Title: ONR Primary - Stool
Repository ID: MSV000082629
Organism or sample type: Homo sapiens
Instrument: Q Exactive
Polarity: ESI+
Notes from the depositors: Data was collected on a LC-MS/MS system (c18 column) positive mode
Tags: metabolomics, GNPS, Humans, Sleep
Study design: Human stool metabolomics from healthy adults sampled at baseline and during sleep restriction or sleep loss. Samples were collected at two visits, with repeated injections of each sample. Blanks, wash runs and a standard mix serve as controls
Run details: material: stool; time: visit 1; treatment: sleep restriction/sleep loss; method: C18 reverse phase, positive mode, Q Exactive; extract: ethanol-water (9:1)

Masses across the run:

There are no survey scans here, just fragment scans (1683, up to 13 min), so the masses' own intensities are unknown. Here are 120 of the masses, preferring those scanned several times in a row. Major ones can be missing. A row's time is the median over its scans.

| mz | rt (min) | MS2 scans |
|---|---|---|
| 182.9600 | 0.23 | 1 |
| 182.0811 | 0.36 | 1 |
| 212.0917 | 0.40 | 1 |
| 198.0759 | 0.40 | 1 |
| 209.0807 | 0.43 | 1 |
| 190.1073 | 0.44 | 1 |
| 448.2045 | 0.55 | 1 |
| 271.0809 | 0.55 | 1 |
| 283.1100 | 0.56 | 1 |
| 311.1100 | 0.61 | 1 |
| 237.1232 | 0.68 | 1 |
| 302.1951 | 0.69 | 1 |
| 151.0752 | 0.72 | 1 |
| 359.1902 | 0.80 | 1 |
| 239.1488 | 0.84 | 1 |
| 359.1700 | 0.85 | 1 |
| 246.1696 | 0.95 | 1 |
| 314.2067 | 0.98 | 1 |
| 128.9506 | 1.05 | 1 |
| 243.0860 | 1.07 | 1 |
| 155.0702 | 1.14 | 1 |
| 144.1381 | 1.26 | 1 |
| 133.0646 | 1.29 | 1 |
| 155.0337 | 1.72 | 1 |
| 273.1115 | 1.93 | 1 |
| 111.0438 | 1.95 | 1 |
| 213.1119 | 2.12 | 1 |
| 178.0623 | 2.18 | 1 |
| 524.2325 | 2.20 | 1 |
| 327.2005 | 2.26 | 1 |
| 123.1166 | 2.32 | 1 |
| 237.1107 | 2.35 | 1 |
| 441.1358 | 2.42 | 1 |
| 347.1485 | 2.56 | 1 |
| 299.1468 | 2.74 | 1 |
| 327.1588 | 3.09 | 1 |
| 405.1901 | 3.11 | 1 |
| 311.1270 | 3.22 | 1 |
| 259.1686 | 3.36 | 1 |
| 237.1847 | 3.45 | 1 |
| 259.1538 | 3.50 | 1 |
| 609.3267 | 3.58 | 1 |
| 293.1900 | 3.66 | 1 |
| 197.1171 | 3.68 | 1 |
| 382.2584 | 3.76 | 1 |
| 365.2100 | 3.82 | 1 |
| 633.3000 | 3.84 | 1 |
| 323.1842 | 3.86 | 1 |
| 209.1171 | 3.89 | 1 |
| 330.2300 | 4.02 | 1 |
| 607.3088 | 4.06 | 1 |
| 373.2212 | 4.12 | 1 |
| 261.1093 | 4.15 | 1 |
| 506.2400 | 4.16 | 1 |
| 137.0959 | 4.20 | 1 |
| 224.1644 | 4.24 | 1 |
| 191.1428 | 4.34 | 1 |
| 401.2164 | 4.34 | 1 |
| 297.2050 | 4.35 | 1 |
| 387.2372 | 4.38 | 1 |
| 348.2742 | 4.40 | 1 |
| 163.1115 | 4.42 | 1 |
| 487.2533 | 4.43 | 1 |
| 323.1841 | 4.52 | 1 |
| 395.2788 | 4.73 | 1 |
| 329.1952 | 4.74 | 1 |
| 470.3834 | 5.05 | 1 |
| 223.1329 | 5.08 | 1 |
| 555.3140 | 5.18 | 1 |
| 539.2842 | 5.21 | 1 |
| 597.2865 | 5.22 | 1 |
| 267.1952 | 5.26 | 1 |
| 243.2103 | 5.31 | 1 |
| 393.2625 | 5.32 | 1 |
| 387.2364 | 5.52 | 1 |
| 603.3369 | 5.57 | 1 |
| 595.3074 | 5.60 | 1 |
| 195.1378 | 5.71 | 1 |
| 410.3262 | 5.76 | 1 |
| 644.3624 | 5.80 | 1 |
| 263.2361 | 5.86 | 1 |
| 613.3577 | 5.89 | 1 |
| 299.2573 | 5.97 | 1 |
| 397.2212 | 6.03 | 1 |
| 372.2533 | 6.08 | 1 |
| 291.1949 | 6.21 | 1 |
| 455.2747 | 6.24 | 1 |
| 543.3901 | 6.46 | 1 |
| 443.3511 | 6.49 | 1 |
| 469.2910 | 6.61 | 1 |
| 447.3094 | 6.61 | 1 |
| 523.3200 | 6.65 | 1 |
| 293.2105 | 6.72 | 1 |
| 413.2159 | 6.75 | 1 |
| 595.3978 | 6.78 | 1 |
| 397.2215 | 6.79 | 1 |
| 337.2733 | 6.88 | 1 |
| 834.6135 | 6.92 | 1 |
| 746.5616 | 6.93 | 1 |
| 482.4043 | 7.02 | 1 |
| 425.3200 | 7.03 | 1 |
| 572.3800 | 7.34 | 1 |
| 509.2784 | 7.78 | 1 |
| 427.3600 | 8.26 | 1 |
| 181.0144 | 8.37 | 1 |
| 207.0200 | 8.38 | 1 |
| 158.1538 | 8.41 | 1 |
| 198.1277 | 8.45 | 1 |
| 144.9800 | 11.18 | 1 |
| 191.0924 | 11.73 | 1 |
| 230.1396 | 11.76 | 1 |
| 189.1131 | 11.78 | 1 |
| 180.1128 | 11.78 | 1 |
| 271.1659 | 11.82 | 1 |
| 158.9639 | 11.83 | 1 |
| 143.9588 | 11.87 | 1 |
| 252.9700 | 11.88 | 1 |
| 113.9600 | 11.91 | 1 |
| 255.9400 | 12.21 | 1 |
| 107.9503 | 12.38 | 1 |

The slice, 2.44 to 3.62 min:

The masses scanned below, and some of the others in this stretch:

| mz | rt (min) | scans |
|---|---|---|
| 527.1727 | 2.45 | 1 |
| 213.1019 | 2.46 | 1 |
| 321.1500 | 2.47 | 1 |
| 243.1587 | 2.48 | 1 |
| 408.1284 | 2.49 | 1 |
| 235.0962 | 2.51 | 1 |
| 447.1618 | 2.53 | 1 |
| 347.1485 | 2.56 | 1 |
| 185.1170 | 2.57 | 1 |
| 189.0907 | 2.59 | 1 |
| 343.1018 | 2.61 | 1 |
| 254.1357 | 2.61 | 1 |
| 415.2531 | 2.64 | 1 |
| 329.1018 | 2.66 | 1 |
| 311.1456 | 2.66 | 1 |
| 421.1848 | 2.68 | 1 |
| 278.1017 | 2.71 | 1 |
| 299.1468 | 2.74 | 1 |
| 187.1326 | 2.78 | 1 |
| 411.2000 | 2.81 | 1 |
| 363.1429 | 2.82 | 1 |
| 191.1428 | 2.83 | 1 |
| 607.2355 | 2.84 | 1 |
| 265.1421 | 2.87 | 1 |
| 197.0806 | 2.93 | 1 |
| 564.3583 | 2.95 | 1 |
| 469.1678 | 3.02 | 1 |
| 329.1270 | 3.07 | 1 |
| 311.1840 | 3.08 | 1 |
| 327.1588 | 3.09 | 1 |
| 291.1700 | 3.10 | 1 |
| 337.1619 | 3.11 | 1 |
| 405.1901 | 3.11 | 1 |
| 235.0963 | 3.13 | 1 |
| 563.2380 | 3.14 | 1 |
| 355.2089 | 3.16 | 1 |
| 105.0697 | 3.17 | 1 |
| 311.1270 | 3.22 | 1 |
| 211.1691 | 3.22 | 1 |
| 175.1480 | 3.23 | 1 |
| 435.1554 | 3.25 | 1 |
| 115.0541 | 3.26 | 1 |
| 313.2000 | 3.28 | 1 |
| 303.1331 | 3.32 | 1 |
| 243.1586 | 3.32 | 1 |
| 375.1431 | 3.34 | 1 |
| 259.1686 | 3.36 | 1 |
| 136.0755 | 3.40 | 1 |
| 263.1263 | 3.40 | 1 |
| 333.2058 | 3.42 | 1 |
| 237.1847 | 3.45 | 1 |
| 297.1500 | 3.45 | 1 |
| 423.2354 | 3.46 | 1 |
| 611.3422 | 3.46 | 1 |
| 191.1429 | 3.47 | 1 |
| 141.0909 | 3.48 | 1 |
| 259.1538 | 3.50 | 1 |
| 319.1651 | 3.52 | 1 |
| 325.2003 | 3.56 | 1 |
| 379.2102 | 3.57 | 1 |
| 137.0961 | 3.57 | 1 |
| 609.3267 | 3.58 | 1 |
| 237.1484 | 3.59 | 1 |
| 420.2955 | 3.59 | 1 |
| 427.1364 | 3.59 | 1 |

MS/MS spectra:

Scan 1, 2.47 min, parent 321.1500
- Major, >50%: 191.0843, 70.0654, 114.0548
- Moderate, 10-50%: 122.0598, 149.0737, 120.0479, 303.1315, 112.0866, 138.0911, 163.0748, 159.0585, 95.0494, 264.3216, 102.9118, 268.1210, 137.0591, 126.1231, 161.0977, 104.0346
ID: Fragments with one fitting formula: 114.0548 C5H8NO2+, 112.0866 C5H10N3+, 104.0346 C3H6NO3+, 95.0494 C6H7O+, 70.0654 C4H8N+. No confident formula. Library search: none.

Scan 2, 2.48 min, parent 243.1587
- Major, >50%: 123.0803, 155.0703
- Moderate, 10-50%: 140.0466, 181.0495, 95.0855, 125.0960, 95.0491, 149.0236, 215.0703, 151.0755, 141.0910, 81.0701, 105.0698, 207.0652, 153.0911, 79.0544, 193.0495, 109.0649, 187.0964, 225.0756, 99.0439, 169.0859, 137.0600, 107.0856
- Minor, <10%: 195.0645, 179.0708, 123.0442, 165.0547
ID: Ion C13H23O4+, likely [M+H]+ of C13H22O4; structure open.
Assigned peaks:
- 187.0964 C9H15O4+ (C4H8 lost)
- 169.0859 C9H13O3+ (C4H10O lost)
- 155.0703 C8H11O3+ (C5H12O lost)
- 153.0911 C9H13O2+ (C4H10O2 lost)
- 141.0910 C8H13O2+ (C5H10O2 lost)
- 140.0466 C7H8O3+•
- 125.0960 C8H13O+ (C5H10O3 lost)
- 123.0803 C8H11O+ (C5H12O3 lost)
- 123.0442 C7H7O2+
- 109.0649 C7H9O+ (C6H14O3 lost)
- 107.0856 C8H11+ (C5H12O4 lost)
- 105.0698 C8H9+
- 99.0439 C5H7O2+ (C8H16O2 lost)
- 95.0855 C7H11+ (C6H12O4 lost)
- 95.0491 C6H7O+ (C7H16O3 lost)
- 81.0701 C6H9+ (C7H14O4 lost)
- 79.0544 C6H7+ (C7H16O4 lost)

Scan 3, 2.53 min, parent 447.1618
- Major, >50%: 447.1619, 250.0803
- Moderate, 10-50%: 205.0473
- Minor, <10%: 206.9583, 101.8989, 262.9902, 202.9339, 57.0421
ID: Best ion formula, uncertain: C21H28NaO9+.
Assigned peaks:
- 447.1619 C21H28NaO9+ precursor
- 250.0803 C11H15NaO5+•
- 205.0473 C9H10NaO4+

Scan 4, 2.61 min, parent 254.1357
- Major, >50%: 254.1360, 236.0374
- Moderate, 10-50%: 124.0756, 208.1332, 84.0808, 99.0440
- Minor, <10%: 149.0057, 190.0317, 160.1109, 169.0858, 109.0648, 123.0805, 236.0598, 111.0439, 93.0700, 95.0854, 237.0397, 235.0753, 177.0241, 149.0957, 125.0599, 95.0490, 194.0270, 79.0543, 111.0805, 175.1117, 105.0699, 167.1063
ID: Ion formula C11H21NNaO4+; adduct and structure open. This ion alone may not settle the call.

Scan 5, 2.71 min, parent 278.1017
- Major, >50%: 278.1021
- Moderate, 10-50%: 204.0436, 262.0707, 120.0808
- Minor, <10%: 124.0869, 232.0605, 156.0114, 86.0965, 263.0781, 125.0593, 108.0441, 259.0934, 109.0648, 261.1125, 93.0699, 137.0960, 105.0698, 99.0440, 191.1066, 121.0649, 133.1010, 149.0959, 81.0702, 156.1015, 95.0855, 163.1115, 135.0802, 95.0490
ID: Precursor loses C2H6O to 232.0605. Formula candidates: C14H16NO5+ 0.68. The first would be C14H15NO5 as [M+H]+. Assuming C14H16NO5+: fragment formulas: 262.0707 C13H12NO5+, 232.0605 C12H10NO4+, 191.1066 C12H15O2+, 163.1115 C11H15O+, 149.0959 C10H13O+, 137.0960 C9H13O+, 135.0802 C9H11O+, 133.1010 C10H13+, 125.0593 C7H9O2+, 121.0649 C8H9O+, 120.0808 C8H10N+, 109.0648 C7H9O+, 108.0441 C6H6NO+, 105.0698 C8H9+, 99.0440 C5H7O2+, 95.0855 C7H11+, 95.0490 C6H7O+, 93.0699 C7H9+, 81.0702 C6H9+. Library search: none.

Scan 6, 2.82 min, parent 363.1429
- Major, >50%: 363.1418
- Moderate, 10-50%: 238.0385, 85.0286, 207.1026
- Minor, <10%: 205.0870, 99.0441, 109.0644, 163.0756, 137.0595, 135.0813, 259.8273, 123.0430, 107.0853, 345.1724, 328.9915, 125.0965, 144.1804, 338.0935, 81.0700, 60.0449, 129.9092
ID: Ion formula C19H23O7+; adduct and structure open. A better scan would help confirm this.

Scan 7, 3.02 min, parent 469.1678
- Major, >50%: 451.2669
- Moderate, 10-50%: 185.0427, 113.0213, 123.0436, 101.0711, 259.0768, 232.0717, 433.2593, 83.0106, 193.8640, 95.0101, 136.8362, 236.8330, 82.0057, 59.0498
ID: Fragments with one fitting formula: 123.0436 C7H7O2+, 101.0711 C4H9N2O+. No confident formula. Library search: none.

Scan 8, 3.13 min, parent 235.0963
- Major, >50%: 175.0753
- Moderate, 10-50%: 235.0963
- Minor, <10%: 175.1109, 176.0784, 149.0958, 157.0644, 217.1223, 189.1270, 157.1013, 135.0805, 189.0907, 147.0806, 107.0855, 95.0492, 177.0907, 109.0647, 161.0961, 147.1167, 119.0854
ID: Ion C13H15O4+, likely [M+H]+ of C13H14O4; structure open.
Assigned peaks:
- 235.0963 C13H15O4+ precursor
- 175.0753 C11H11O2+ (C2H4O2 lost)
- 157.1013 C12H13+ (CH2O4 lost)
- 157.0644 C11H9O+ (C2H6O3 lost)
- 149.0958 C10H13O+ (C3H2O3 lost)

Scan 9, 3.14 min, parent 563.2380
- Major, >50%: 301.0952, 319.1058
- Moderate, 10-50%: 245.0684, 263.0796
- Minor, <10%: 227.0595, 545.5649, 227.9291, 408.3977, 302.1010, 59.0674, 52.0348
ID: Formula candidates: C31H35N2O8+ 0.19. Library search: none.

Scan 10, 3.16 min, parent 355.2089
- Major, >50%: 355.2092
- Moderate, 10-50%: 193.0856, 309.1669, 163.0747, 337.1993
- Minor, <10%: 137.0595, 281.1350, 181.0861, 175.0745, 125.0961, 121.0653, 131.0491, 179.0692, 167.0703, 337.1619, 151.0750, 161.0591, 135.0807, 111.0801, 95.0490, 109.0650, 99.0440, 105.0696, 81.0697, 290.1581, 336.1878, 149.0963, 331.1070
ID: Probably not a sample metabolite as such: calcium adduct ion, CaC17H35N2OS+.

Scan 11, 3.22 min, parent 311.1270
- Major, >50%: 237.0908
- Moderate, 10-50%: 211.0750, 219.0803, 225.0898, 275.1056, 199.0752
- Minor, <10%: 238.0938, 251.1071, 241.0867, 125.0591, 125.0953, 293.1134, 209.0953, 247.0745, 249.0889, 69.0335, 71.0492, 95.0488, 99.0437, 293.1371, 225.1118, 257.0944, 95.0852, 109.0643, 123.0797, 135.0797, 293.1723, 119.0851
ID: Ion C19H19O4+, likely [M+H]+ of C19H18O4; structure open.
Assigned peaks:
- 275.1056 C19H15O2+ (2 H2O lost)
- 251.1071 C17H15O2+ (C2H4O2 lost)
- 247.0745 C17H11O2+
- 241.0867 C15H13O3+ (C4H6O lost)
- 237.0908 C16H13O2+ (C3H6O2 lost)
- 219.0803 C16H11O+ (C3H8O3 lost)
- 211.0750 C14H11O2+ (C5H8O2 lost)
- 209.0953 C15H13O+ (C4H6O3 lost)
- 199.0752 C13H11O2+ (C6H8O2 lost)
- 135.0797 C9H11O+ (C10H8O3 lost)
- 125.0953 C8H13O+ (C11H6O3 lost)
- 125.0591 C7H9O2+ (C12H10O2 lost)
- 123.0797 C8H11O+ (C11H8O3 lost)
- 119.0851 C9H11+ (C10H8O4 lost)
- 109.0643 C7H9O+
- 99.0437 C5H7O2+
- 95.0852 C7H11+
- 95.0488 C6H7O+
- 71.0492 C4H7O+
- 69.0335 C4H5O+
Candidates for C19H18O4 [M+H]+, with the chance of each:
- O=C1CCc2ccc(O)c(c2)-c2cc(ccc2O)CCC2OC12 (0.09)
- O=C1C=CC(O)Cc2ccc(O)c(c2)-c2cc(ccc2O)CC1 (0.07)
- O=C1C=CCCc2ccc(O)c(c2)-c2cc(ccc2O)CC1O (0.05)
- O=C1Cc2ccc(O)c(c2)-c2cc(ccc2O)CCCC2OC12 (0.05)
- not listed (0.74)

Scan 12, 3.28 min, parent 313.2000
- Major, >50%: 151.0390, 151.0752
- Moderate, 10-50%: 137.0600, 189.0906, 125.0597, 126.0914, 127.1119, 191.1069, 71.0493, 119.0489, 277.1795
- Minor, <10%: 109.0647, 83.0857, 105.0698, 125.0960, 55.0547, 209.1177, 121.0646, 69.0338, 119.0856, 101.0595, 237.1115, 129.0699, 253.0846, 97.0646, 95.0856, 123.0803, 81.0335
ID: Best ion formula, uncertain: C17H29O5+.
Assigned peaks:
- 277.1795 C17H25O3+ (2 H2O lost)
- 209.1177 C12H17O3+ (C5H12O2 lost)
- 151.0752 C9H11O2+ (C8H18O3 lost)
- 151.0390 C8H7O3+
- 137.0600 C8H9O2+ (C9H20O3 lost)
- 129.0699 C10H9+
- 127.1119 C8H15O+ (C9H14O4 lost)
- 125.0960 C8H13O+ (C9H16O4 lost)
- 125.0597 C7H9O2+ (C10H20O3 lost)
- 123.0803 C8H11O+ (C9H18O4 lost)
- 121.0646 C8H9O+ (C9H20O4 lost)
- 119.0856 C9H11+ (C8H18O5 lost)
- 119.0489 C8H7O+
- 109.0647 C7H9O+
- 105.0698 C8H9+
- 101.0595 C5H9O2+
- 97.0646 C6H9O+
- 95.0856 C7H11+
- 83.0857 C6H11+
- 81.0335 C5H5O+
- 71.0493 C4H7O+
- 69.0338 C4H5O+
- 55.0547 C4H7+
Candidates for C17H28O5 [M+H]+, with the chance of each:
- Arteether, CCOC1OC2OC3(C)CCC4C(C)CCC(C1C)C24OO3 (0.26)
- 7-O-methylkoninginin D, CCCCCCC(O)C1CC(OC)C2=C(O1)C(O)CCC2=O (0.11)
- not listed (0.63)

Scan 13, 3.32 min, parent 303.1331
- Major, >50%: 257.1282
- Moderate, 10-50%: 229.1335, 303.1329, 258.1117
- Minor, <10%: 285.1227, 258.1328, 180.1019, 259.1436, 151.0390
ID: Ion C16H19N2O4+, likely [M+H]+ of C16H18N2O4; structure open. A better scan would help confirm this.
Assigned peaks:
- 303.1329 C16H19N2O4+ precursor
- 285.1227 C16H17N2O3+ (H2O lost)
- 259.1436 C15H19N2O2+ (CO2 lost)
- 258.1117 C15H16NO3+ (CH3NO lost)
- 257.1282 C15H17N2O2+ (CH2O2 lost)
- 229.1335 C14H17N2O+ (C2H2O3 lost)
- 180.1019 C10H14NO2+ (C6H5NO2 lost)
Candidates for C16H18N2O4 [M+H]+, with the chance of each:
- C=CC1=C(C)C(=CC2=C(C)C(CCC(=O)O)C(=O)N2)NC1=O (0.07)
- CCC1=C(C)C(=O)NC1=CC1=NC(=O)C(CCC(=O)O)=C1C (in silico) (0.05)
- not listed (0.88)

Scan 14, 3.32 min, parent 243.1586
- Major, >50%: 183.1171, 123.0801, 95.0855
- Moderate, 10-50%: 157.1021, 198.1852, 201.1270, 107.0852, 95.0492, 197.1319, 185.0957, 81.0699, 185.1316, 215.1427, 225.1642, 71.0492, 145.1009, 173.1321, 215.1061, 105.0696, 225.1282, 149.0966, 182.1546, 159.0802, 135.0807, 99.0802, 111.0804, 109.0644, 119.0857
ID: Best ion formula, uncertain: C13H23O4+. This ion alone may not settle the call.
Assigned peaks:
- 159.0802 C11H11O+
- 149.0966 C10H13O+
- 145.1009 C11H13+
- 123.0801 C8H11O+ (C5H12O3 lost)
- 119.0857 C9H11+
- 111.0804 C7H11O+ (C6H12O3 lost)
- 109.0644 C7H9O+ (C6H14O3 lost)
- 107.0852 C8H11+ (C5H12O4 lost)
- 105.0696 C8H9+
- 99.0802 C6H11O+ (C7H12O3 lost)
- 95.0855 C7H11+ (C6H12O4 lost)
- 95.0492 C6H7O+ (C7H16O3 lost)
- 81.0699 C6H9+ (C7H14O4 lost)
- 71.0492 C4H7O+ (C9H16O3 lost)

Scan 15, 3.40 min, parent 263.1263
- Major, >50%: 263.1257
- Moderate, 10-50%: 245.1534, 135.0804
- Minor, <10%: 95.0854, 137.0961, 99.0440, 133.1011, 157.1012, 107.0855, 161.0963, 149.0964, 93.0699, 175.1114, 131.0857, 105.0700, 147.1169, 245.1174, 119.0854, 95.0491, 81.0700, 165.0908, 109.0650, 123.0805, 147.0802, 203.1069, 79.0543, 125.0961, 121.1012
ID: Fragments with one fitting formula: 157.1012 C12H13+, 149.0964 C10H13O+, 147.1169 C11H15+, 137.0961 C9H13O+, 135.0804 C9H11O+, 133.1011 C10H13+, 131.0857 C10H11+, 125.0961 C8H13O+, 123.0805 C8H11O+, 121.1012 C9H13+, 119.0854 C9H11+, 109.0650 C7H9O+, 107.0855 C8H11+, 105.0700 C8H9+, 99.0440 C5H7O2+, 95.0854 C7H11+, 95.0491 C6H7O+, 93.0699 C7H9+, 81.0700 C6H9+, 79.0543 C6H7+. No confident formula. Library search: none.

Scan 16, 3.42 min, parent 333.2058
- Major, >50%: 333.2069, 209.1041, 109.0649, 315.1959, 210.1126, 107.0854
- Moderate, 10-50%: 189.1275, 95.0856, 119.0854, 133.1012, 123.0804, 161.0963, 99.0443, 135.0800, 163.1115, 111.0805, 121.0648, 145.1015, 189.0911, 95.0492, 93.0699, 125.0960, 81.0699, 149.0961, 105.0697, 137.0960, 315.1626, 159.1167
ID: Ion formula C20H29O4+; adduct and structure open.
Assigned peaks:
- 333.2069 C20H29O4+ precursor
- 315.1959 C20H27O3+ (H2O lost)
- 189.1275 C13H17O+ (C7H12O3 lost)
- 189.0911 C12H13O2+ (C8H16O2 lost)
- 163.1115 C11H15O+ (C9H14O3 lost)
- 161.0963 C11H13O+ (C9H16O3 lost)
- 159.1167 C12H15+ (C8H14O4 lost)
- 149.0961 C10H13O+ (C10H16O3 lost)
- 145.1015 C11H13+ (C9H16O4 lost)
- 137.0960 C9H13O+ (C11H16O3 lost)
- 135.0800 C9H11O+ (C11H18O3 lost)
- 133.1012 C10H13+
- 125.0960 C8H13O+
- 123.0804 C8H11O+
- 121.0648 C8H9O+
- 119.0854 C9H11+
- 111.0805 C7H11O+
- 109.0649 C7H9O+
- 107.0854 C8H11+
- 105.0697 C8H9+
- 99.0443 C5H7O2+
- 95.0856 C7H11+
- 95.0492 C6H7O+
- 93.0699 C7H9+
- 81.0699 C6H9+

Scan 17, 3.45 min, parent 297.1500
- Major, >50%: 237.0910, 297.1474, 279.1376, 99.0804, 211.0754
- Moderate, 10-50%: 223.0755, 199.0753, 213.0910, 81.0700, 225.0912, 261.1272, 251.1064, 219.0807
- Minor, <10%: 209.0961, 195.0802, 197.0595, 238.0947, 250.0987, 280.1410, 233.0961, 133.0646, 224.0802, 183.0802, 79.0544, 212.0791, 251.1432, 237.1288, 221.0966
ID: Fragments with one fitting formula: 99.0804 C6H11O+, 81.0700 C6H9+. No confident formula. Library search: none.

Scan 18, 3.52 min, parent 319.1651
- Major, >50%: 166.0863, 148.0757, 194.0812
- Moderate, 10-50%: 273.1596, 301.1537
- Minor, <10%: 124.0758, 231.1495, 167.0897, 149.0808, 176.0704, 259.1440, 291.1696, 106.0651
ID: Ion C17H23N2O4+, likely [M+H]+ of C17H22N2O4; structure open.
Assigned peaks:
- 301.1537 C17H21N2O3+ (H2O lost)
- 273.1596 C16H21N2O2+ (CH2O2 lost)
- 231.1495 C14H19N2O+ (C3H4O3 lost)
- 194.0812 C10H12NO3+ (C7H11NO lost)
- 166.0863 C9H12NO2+ (C8H11NO2 lost)
- 148.0757 C9H10NO+ (C8H13NO3 lost)
- 124.0758 C7H10NO+ (C10H13NO3 lost)

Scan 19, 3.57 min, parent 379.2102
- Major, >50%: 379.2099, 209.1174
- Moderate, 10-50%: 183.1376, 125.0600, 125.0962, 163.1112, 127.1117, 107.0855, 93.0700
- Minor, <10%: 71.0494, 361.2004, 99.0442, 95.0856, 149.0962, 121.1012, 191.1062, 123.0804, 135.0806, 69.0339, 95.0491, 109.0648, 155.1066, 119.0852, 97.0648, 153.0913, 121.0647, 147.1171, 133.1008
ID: Best formula C21H30O6 as [M+H]+; not identified further.
Assigned peaks:
- 379.2099 C21H31O6+ precursor
- 361.2004 C21H29O5+ (H2O lost)
- 209.1174 C12H17O3+ (C9H14O3 lost)
- 191.1062 C12H15O2+ (C9H16O4 lost)
- 183.1376 C11H19O2+ (C10H12O4 lost)
- 163.1112 C11H15O+
- 155.1066 C9H15O2+
- 153.0913 C9H13O2+
- 149.0962 C10H13O+
- 147.1171 C11H15+
- 135.0806 C9H11O+
- 133.1008 C10H13+
- 127.1117 C8H15O+
- 125.0962 C8H13O+
- 125.0600 C7H9O2+
- 123.0804 C8H11O+
- 121.1012 C9H13+
- 121.0647 C8H9O+
- 119.0852 C9H11+
- 109.0648 C7H9O+
- 107.0855 C8H11+
- 99.0442 C5H7O2+
- 97.0648 C6H9O+
- 95.0856 C7H11+
- 95.0491 C6H7O+
- 93.0700 C7H9+
- 71.0494 C4H7O+
- 69.0339 C4H5O+

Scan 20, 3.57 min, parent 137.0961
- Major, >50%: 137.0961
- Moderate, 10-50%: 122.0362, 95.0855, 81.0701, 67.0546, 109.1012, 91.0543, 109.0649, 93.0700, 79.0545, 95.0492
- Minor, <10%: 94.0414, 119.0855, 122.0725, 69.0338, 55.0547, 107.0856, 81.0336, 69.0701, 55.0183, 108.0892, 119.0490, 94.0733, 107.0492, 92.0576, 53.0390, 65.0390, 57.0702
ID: Ion formula C9H13O+; adduct and structure open.
Assigned peaks:
- 137.0961 C9H13O+ precursor
- 122.0725 C8H10O+•
- 119.0855 C9H11+ (H2O lost)
- 109.1012 C8H13+ (CO lost)
- 109.0649 C7H9O+ (C2H4 lost)
- 107.0856 C8H11+ (CH2O lost)
- 107.0492 C7H7O+ (C2H6 lost)
- 95.0855 C7H11+ (C2H2O lost)
- 95.0492 C6H7O+ (C3H6 lost)
- 94.0414 C6H6O+•
- 93.0700 C7H9+ (C2H4O lost)
- 91.0543 C7H7+ (C2H6O lost)
- 81.0701 C6H9+ (C3H4O lost)
- 81.0336 C5H5O+ (C4H8 lost)
- 79.0545 C6H7+ (C3H6O lost)
- 69.0701 C5H9+ (C4H4O lost)
- 69.0338 C4H5O+ (C5H8 lost)
- 67.0546 C5H7+ (C4H6O lost)
- 55.0547 C4H7+ (C5H6O lost)
- 55.0183 C3H3O+ (C6H10 lost)
- 53.0390 C4H5+ (C5H8O lost)

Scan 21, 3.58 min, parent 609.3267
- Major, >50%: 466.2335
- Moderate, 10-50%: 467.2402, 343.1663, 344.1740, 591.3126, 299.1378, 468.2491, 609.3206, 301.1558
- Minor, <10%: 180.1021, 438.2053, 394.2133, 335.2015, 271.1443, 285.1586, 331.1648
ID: Ion C33H45N4O7+, likely [M+H]+ of C33H44N4O7; structure open.
Assigned peaks:
- 468.2491 C26H34N3O5+ (C7H11NO2 lost)
- 467.2402 C26H33N3O5+•
- 466.2335 C26H32N3O5+ (C7H13NO2 lost)
- 394.2133 C23H28N3O3+
- 344.1740 C19H24N2O4+•
- 343.1663 C19H23N2O4+
- 299.1378 C17H19N2O3+
- 180.1021 C10H14NO2+

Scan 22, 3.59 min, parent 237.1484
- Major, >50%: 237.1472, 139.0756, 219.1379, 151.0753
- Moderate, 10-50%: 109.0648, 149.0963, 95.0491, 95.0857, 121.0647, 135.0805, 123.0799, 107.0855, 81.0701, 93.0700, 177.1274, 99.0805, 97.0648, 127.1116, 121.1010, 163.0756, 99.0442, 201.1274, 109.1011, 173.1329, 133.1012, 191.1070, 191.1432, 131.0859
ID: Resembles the [M+H-2H2O]+ spectrum of Dihydroartemisinin (CC1CCC2C(C)C(O)OC3OC4(C)CCC1C32OO4, m/z 249.1485); the precursor differs by -C. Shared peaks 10, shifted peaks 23. That gives C14H21O3+. The link is tentative.
Assigned peaks:
- 237.1472 C14H21O3+ precursor
- 219.1379 C14H19O2+ (H2O lost)
- 201.1274 C14H17O+ (2 H2O lost)
- 191.1432 C13H19O+ (CH2O2 lost)
- 191.1070 C12H15O2+ (C2H6O lost)
- 177.1274 C12H17O+ (C2H4O2 lost)
- 173.1329 C13H17+ (CH2O2 + H2O lost)
- 151.0753 C9H11O2+ (C5H10O lost)
- 149.0963 C10H13O+ (C4H8O2 lost)
- 139.0756 C8H11O2+ (C6H10O lost)
- 135.0805 C9H11O+ (C5H10O2 lost)
- 133.1012 C10H13+ (C4H8O3 lost)
- 131.0859 C10H11+ (C4H10O3 lost)
- 123.0799 C8H11O+ (C6H10O2 lost)
- 121.1010 C9H13+ (C5H8O3 lost)
- 121.0647 C8H9O+ (C6H12O2 lost)
- 109.1011 C8H13+ (C6H8O3 lost)
- 109.0648 C7H9O+ (C7H12O2 lost)
- 107.0855 C8H11+ (C6H10O3 lost)
- 97.0648 C6H9O+ (C8H12O2 lost)
- 95.0857 C7H11+ (C7H10O3 lost)
- 95.0491 C6H7O+ (C8H14O2 lost)
- 93.0700 C7H9+ (C7H12O3 lost)
- 81.0701 C6H9+ (C8H12O3 lost)

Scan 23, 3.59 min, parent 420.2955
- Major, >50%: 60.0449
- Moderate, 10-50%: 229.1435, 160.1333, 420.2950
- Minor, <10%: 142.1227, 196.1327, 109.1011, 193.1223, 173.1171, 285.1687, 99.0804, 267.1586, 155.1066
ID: Level 4: C21H41NO7 | [M+H]+.
Assigned peaks:
- 420.2950 C21H42NO7+ precursor
- 229.1435 C12H21O4+ (C9H21NO3 lost)
- 196.1327 C11H18NO2+
- 193.1223 C12H17O2+
- 173.1171 C9H17O3+
- 160.1333 C8H18NO2+
- 142.1227 C8H16NO+
- 109.1011 C8H13+
- 99.0804 C6H11O+
- 60.0449 C2H6NO+

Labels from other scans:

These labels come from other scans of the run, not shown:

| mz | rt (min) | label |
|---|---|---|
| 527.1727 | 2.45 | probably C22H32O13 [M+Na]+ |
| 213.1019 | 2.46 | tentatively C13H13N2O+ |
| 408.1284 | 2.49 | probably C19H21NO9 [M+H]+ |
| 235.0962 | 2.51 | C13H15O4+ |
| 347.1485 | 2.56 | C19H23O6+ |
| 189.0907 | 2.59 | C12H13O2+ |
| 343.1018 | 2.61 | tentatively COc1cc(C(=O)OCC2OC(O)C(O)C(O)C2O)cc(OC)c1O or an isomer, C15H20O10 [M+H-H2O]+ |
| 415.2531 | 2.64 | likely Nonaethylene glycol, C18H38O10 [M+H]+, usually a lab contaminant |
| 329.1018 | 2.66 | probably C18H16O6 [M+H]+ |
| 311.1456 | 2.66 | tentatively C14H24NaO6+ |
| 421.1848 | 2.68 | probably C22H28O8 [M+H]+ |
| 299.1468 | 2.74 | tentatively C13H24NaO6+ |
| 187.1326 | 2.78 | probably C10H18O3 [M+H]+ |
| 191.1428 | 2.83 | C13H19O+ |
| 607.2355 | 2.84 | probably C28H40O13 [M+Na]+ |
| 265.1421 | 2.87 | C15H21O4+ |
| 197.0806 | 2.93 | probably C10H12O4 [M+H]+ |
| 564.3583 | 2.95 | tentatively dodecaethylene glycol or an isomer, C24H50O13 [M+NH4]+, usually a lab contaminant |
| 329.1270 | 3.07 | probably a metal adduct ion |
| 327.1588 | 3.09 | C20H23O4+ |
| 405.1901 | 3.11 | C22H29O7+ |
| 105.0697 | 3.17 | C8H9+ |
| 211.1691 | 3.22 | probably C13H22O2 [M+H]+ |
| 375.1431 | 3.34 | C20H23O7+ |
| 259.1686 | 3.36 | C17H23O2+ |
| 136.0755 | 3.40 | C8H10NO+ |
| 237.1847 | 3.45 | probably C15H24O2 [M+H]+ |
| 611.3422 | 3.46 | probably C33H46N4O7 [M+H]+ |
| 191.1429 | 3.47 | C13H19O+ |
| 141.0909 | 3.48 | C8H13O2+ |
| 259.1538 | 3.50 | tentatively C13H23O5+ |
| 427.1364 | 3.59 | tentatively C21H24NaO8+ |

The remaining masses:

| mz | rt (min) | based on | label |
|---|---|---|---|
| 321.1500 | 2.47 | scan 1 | unassigned |
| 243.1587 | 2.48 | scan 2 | probably C13H22O4 [M+H]+ |
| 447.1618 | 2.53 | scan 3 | tentatively C21H28NaO9+ |
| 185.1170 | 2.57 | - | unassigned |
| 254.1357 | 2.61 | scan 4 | probably C11H21NNaO4+ |
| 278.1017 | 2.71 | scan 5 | unassigned |
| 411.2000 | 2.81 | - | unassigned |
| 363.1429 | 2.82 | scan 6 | probably C19H23O7+ |
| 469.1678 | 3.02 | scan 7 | unassigned |
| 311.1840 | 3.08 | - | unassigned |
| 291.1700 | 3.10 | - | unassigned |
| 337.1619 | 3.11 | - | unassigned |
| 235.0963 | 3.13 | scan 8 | probably C13H14O4 [M+H]+ |
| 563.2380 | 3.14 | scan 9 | unassigned |
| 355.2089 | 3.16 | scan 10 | probably a calcium adduct ion |
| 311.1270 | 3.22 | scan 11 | probably C19H18O4 [M+H]+ |
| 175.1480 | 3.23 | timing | probably [M+H-2H2O]+ of the molecule that gives 211.1691 (C13H22O2) |
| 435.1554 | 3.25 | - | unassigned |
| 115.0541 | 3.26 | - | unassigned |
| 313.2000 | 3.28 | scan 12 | tentatively C17H29O5+ |
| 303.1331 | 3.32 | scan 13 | probably C16H18N2O4 [M+H]+ |
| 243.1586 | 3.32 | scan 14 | tentatively C13H23O4+ |
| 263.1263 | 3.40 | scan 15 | unassigned |
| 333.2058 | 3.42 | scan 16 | C20H29O4+ |
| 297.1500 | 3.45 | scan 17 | unassigned |
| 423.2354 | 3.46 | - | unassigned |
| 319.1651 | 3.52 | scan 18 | probably C17H22N2O4 [M+H]+ |
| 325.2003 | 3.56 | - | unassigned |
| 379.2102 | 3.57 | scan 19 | probably C21H30O6 [M+H]+ |
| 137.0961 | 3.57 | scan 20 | C9H13O+ |
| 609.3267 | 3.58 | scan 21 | probably C33H44N4O7 [M+H]+ |
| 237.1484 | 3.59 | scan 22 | C14H21O3+ |
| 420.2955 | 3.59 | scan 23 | probably C21H41NO7 [M+H]+ |

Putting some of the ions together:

- At 3.22 min, 2 masses probably come from one molecule, C13H22O2: 211.1691 [M+H]+ and 175.1480 [M+H-2H2O]+.